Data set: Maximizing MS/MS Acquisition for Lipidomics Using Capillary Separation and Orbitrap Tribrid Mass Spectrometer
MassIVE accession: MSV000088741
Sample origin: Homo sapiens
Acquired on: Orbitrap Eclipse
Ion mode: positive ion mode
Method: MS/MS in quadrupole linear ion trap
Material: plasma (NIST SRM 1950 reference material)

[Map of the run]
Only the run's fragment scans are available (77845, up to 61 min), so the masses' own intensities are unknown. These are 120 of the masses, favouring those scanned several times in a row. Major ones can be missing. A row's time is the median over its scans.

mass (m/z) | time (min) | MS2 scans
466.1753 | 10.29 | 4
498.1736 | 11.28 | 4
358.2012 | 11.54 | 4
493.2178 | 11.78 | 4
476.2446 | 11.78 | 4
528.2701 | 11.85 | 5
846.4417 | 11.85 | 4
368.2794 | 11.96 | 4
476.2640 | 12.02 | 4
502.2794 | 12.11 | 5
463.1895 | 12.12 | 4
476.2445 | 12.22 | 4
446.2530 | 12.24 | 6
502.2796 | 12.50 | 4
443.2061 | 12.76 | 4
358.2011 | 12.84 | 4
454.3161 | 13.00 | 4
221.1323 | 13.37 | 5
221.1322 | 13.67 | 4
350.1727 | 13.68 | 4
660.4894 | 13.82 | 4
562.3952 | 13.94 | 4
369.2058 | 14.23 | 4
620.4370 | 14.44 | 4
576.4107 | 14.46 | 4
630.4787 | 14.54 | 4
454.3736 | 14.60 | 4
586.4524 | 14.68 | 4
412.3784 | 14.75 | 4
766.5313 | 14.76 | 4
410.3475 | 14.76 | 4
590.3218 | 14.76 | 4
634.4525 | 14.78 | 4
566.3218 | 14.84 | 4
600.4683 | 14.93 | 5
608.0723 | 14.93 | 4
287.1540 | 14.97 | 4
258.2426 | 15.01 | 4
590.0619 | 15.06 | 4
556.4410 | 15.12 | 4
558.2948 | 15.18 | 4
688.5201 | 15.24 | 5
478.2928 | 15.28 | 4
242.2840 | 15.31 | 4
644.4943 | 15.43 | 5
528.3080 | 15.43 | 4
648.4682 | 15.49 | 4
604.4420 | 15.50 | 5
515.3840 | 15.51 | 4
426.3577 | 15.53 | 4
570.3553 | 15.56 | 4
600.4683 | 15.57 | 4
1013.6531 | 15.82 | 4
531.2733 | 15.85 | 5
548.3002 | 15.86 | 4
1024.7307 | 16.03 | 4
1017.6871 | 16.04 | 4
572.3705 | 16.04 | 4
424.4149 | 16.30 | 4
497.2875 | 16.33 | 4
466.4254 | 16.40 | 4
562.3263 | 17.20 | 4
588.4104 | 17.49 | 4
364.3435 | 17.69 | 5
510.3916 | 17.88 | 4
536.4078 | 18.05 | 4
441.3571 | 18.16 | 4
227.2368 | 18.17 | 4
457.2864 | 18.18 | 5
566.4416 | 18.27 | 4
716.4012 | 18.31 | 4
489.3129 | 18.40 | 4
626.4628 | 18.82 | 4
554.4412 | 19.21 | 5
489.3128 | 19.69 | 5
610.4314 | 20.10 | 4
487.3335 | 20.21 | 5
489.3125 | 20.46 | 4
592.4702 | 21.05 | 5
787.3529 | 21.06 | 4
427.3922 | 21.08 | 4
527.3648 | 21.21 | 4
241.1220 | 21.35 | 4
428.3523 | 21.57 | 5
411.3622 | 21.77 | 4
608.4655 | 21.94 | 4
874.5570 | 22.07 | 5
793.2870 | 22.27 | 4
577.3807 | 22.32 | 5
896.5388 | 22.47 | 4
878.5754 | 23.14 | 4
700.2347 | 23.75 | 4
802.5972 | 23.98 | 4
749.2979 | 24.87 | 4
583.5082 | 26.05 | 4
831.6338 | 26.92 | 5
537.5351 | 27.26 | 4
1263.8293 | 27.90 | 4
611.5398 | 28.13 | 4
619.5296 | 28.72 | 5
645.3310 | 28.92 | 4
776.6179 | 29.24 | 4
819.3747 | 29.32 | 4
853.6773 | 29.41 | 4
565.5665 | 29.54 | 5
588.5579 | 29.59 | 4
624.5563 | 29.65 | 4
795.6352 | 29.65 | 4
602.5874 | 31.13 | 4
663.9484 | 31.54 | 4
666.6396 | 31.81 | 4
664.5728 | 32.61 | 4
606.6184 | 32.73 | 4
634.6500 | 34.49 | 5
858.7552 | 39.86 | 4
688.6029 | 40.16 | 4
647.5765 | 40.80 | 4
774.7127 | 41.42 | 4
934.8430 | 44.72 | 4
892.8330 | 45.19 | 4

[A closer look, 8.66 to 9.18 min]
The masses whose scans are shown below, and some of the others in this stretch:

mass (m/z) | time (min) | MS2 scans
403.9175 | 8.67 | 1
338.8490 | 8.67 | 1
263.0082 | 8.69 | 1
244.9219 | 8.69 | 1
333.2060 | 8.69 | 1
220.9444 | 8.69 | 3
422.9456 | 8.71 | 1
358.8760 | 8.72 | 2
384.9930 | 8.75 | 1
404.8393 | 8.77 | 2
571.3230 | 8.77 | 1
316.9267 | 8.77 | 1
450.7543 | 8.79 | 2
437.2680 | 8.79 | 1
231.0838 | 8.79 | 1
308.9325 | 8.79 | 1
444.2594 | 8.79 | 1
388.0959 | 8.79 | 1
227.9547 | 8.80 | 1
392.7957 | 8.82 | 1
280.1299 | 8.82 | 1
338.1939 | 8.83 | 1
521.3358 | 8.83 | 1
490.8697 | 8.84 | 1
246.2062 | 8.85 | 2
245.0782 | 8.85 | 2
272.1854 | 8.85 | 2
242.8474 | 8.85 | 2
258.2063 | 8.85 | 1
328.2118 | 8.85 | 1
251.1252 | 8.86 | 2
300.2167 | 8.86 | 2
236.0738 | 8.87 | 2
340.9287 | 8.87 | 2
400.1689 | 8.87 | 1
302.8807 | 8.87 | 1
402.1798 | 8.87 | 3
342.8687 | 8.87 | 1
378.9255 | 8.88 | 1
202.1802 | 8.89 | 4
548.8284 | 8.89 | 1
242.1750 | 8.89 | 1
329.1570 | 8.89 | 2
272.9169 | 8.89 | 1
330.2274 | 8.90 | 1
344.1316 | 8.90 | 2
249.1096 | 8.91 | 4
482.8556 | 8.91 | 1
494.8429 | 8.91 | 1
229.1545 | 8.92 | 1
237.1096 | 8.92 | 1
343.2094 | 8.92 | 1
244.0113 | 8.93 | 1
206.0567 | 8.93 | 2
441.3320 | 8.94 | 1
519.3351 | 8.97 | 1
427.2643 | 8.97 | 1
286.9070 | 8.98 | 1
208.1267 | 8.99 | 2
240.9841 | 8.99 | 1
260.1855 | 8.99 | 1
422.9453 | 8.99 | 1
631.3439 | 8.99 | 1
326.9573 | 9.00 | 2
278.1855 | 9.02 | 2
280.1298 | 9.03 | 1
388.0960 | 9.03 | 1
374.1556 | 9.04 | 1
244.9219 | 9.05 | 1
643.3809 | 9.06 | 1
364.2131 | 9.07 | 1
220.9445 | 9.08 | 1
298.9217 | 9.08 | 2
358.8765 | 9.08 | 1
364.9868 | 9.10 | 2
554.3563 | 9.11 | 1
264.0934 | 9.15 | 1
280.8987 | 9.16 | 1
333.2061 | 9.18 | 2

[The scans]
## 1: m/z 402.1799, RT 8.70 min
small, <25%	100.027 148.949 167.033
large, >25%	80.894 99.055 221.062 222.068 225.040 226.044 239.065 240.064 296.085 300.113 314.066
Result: No confident formula. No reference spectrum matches.

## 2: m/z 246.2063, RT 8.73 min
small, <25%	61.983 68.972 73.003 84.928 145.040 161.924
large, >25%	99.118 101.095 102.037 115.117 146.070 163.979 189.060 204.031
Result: Best ion formula, uncertain: C13H28NO3+. Some main peaks are unassigned, so the spectrum may be mixed.

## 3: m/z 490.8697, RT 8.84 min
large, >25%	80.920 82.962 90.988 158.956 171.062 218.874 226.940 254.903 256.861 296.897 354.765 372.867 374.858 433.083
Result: Reads as inorganic or metal-containing ion.

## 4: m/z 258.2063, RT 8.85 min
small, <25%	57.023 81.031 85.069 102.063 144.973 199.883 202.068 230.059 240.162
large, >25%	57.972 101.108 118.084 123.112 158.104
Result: Best ion formula, uncertain: C14H28NO3+. Some main peaks are unassigned, so the spectrum may be mixed.

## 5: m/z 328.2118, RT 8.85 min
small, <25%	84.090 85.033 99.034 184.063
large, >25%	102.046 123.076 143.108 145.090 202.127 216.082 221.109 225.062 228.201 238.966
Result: Best ion formula, uncertain: C17H30NO5+. Some main peaks are unassigned, so the spectrum may be mixed.

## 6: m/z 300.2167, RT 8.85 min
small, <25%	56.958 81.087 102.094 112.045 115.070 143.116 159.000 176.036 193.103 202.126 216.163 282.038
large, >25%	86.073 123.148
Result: Best ion formula, uncertain: C16H30NO4+.

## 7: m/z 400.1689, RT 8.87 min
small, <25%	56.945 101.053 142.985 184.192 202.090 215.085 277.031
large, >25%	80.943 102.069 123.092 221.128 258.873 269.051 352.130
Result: Best ion formula, uncertain: C21H26N3O3S+.

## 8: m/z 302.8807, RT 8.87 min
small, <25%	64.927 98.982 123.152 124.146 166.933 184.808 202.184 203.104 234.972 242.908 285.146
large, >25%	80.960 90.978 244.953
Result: Reads as inorganic or metal-containing ion.

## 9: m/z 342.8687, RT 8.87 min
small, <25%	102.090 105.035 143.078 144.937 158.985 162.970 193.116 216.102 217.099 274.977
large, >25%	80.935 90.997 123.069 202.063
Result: Probably not a sample metabolite as such: salt cluster ion, C3H3O6Cl2Na6+. A better scan would help confirm this.

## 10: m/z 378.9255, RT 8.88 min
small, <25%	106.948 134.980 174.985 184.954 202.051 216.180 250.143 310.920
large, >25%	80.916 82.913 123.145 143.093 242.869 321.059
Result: Reads as inorganic or metal-containing ion. A better scan would help confirm this.

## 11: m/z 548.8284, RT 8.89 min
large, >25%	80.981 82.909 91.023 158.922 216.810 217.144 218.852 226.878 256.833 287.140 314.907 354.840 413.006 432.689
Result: Reads as inorganic or metal-containing ion.

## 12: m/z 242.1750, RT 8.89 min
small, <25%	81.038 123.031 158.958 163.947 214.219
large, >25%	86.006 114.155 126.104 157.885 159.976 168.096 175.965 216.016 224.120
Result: Best ion formula, uncertain: C13H24NO3+. Some main peaks are unassigned, so the spectrum may be mixed.

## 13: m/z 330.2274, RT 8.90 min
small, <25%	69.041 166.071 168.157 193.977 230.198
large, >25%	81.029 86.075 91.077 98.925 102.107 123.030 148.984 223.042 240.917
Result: Best ion formula, uncertain: C17H32NO5+. A better scan would help confirm this. Some main peaks are unassigned, so the spectrum may be mixed.

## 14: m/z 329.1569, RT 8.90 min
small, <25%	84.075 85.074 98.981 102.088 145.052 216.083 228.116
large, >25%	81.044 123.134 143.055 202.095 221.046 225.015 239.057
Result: No confident formula. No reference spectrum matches.

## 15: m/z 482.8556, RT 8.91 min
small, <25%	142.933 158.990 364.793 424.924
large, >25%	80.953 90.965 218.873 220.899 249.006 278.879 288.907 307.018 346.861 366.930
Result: Reads as inorganic or metal-containing ion.

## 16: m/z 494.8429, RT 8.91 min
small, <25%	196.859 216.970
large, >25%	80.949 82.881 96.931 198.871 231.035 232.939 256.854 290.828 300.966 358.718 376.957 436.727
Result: Reads as inorganic or metal-containing ion.

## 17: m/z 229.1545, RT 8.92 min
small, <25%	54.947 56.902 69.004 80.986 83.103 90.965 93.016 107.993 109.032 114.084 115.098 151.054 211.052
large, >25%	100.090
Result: Best ion formula, uncertain: C11H21N2O3+. A better scan would help confirm this. Some main peaks are unassigned, so the spectrum may be mixed.

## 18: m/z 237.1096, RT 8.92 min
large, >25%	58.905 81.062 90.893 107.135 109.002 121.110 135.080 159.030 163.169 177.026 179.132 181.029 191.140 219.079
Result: No confident formula. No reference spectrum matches.

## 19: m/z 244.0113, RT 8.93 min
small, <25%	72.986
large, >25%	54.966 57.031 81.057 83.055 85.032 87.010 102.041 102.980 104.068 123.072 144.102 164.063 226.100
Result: No confident formula. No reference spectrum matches.

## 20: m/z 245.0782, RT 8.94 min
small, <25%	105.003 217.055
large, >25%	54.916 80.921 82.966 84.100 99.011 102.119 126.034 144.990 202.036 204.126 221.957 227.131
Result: Best ion formula, uncertain: C12H14NaO4+.

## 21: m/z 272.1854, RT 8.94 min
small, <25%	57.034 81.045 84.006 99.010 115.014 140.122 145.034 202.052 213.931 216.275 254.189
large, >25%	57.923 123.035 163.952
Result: The ion is C14H26NO4+. A better scan would help confirm this. Some main peaks are unassigned, so the spectrum may be mixed.

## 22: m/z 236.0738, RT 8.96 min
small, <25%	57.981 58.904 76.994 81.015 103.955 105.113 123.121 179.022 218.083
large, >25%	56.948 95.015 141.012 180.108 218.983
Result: The ion is C12H14NO2S+. A better scan would help confirm this.

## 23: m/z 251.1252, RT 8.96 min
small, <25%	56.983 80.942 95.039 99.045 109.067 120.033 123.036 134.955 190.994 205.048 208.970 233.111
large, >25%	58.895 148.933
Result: Best ion formula, uncertain: C12H20NaO4+. Another ion of the same compound would help confirm this. Some main peaks are unassigned, so the spectrum may be mixed.

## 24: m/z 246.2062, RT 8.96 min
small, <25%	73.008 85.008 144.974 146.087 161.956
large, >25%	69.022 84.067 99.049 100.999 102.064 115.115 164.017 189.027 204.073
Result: Best ion formula, uncertain: C13H28NO3+. Some main peaks are unassigned, so the spectrum may be mixed.

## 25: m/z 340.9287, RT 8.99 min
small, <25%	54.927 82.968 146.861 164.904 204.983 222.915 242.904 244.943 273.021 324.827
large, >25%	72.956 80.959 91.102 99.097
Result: Reads as inorganic or metal-containing ion.

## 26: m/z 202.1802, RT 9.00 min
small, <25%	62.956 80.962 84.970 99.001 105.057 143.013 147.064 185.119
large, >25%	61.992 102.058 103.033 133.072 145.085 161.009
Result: Best ion formula, uncertain: C11H24NO2+. Some main peaks are unassigned, so the spectrum may be mixed.

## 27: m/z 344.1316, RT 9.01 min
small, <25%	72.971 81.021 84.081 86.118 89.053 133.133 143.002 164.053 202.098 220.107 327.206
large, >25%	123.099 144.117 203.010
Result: No confident formula. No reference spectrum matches.

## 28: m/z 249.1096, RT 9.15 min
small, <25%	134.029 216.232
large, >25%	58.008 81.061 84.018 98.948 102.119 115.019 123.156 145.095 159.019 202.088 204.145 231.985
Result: The ion is C12H18NaO4+. Another ion of the same compound would help confirm this. Some main peaks are unassigned, so the spectrum may be mixed.

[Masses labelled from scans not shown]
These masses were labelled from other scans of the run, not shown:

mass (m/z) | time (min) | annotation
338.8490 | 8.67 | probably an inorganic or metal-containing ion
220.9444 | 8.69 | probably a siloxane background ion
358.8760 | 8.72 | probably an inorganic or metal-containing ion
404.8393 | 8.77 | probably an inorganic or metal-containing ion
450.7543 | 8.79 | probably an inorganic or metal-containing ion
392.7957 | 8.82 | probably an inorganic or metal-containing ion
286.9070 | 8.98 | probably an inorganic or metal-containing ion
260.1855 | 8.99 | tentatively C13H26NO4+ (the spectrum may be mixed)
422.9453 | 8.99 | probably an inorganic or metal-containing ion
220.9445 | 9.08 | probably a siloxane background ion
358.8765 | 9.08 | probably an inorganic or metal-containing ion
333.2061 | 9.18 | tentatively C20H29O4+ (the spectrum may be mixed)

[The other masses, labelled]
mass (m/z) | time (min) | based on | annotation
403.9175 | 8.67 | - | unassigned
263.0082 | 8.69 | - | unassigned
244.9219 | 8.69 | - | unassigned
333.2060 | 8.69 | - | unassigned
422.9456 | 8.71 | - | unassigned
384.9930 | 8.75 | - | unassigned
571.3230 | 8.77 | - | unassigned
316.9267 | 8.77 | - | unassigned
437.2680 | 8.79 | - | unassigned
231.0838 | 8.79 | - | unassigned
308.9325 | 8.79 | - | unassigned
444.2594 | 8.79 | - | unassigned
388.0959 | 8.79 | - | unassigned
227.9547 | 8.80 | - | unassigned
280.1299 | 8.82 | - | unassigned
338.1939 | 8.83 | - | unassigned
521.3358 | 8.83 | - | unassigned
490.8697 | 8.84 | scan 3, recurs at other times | probably an inorganic or metal-containing ion (perhaps background, or a peak's tail)
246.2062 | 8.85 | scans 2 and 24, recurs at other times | tentatively C13H28NO3+ (the spectrum may be mixed) (perhaps background, or a peak's tail)
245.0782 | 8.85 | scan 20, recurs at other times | tentatively C12H14NaO4+ (perhaps background, or a peak's tail)
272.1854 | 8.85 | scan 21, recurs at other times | probably C14H26NO4+ (the spectrum may be mixed) (perhaps background, or a peak's tail)
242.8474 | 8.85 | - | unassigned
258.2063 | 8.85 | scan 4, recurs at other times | tentatively C14H28NO3+ (the spectrum may be mixed) (perhaps background, or a peak's tail)
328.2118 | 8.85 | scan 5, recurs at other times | tentatively C17H30NO5+ (the spectrum may be mixed) (perhaps background, or a peak's tail)
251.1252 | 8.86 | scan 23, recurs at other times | tentatively C12H20NaO4+ (the spectrum may be mixed) (perhaps background, or a peak's tail)
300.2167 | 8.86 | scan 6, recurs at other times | tentatively C16H30NO4+ (perhaps background, or a peak's tail)
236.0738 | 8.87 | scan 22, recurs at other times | probably C12H14NO2S+ (perhaps background, or a peak's tail)
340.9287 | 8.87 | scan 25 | probably an inorganic or metal-containing ion
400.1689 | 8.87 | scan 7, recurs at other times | tentatively C21H26N3O3S+ (perhaps background, or a peak's tail)
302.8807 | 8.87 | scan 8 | probably an inorganic or metal-containing ion
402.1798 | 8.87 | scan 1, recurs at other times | unassigned (perhaps background, or a peak's tail)
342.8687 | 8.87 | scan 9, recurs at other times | probably a salt cluster ion (perhaps background, or a peak's tail)
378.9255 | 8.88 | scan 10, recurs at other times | probably an inorganic or metal-containing ion (perhaps background, or a peak's tail)
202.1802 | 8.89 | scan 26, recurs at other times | tentatively C11H24NO2+ (the spectrum may be mixed) (perhaps background, or a peak's tail)
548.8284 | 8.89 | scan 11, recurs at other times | probably an inorganic or metal-containing ion (perhaps background, or a peak's tail)
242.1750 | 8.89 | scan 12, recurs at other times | tentatively C13H24NO3+ (the spectrum may be mixed) (perhaps background, or a peak's tail)
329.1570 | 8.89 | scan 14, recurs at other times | unassigned (perhaps background, or a peak's tail)
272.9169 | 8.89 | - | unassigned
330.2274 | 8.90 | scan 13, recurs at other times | tentatively C17H32NO5+ (the spectrum may be mixed) (perhaps background, or a peak's tail)
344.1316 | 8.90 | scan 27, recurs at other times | unassigned (perhaps background, or a peak's tail)
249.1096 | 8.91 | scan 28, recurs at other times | probably C12H18NaO4+ (the spectrum may be mixed) (perhaps background, or a peak's tail)
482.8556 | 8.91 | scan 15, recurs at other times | probably an inorganic or metal-containing ion (perhaps background, or a peak's tail)
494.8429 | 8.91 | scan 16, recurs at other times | probably an inorganic or metal-containing ion (perhaps background, or a peak's tail)
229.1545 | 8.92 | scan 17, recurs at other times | tentatively C11H21N2O3+ (the spectrum may be mixed) (perhaps background, or a peak's tail)
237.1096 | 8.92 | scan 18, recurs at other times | unassigned (perhaps background, or a peak's tail)
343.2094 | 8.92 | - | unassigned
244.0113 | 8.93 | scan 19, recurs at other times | unassigned (perhaps background, or a peak's tail)
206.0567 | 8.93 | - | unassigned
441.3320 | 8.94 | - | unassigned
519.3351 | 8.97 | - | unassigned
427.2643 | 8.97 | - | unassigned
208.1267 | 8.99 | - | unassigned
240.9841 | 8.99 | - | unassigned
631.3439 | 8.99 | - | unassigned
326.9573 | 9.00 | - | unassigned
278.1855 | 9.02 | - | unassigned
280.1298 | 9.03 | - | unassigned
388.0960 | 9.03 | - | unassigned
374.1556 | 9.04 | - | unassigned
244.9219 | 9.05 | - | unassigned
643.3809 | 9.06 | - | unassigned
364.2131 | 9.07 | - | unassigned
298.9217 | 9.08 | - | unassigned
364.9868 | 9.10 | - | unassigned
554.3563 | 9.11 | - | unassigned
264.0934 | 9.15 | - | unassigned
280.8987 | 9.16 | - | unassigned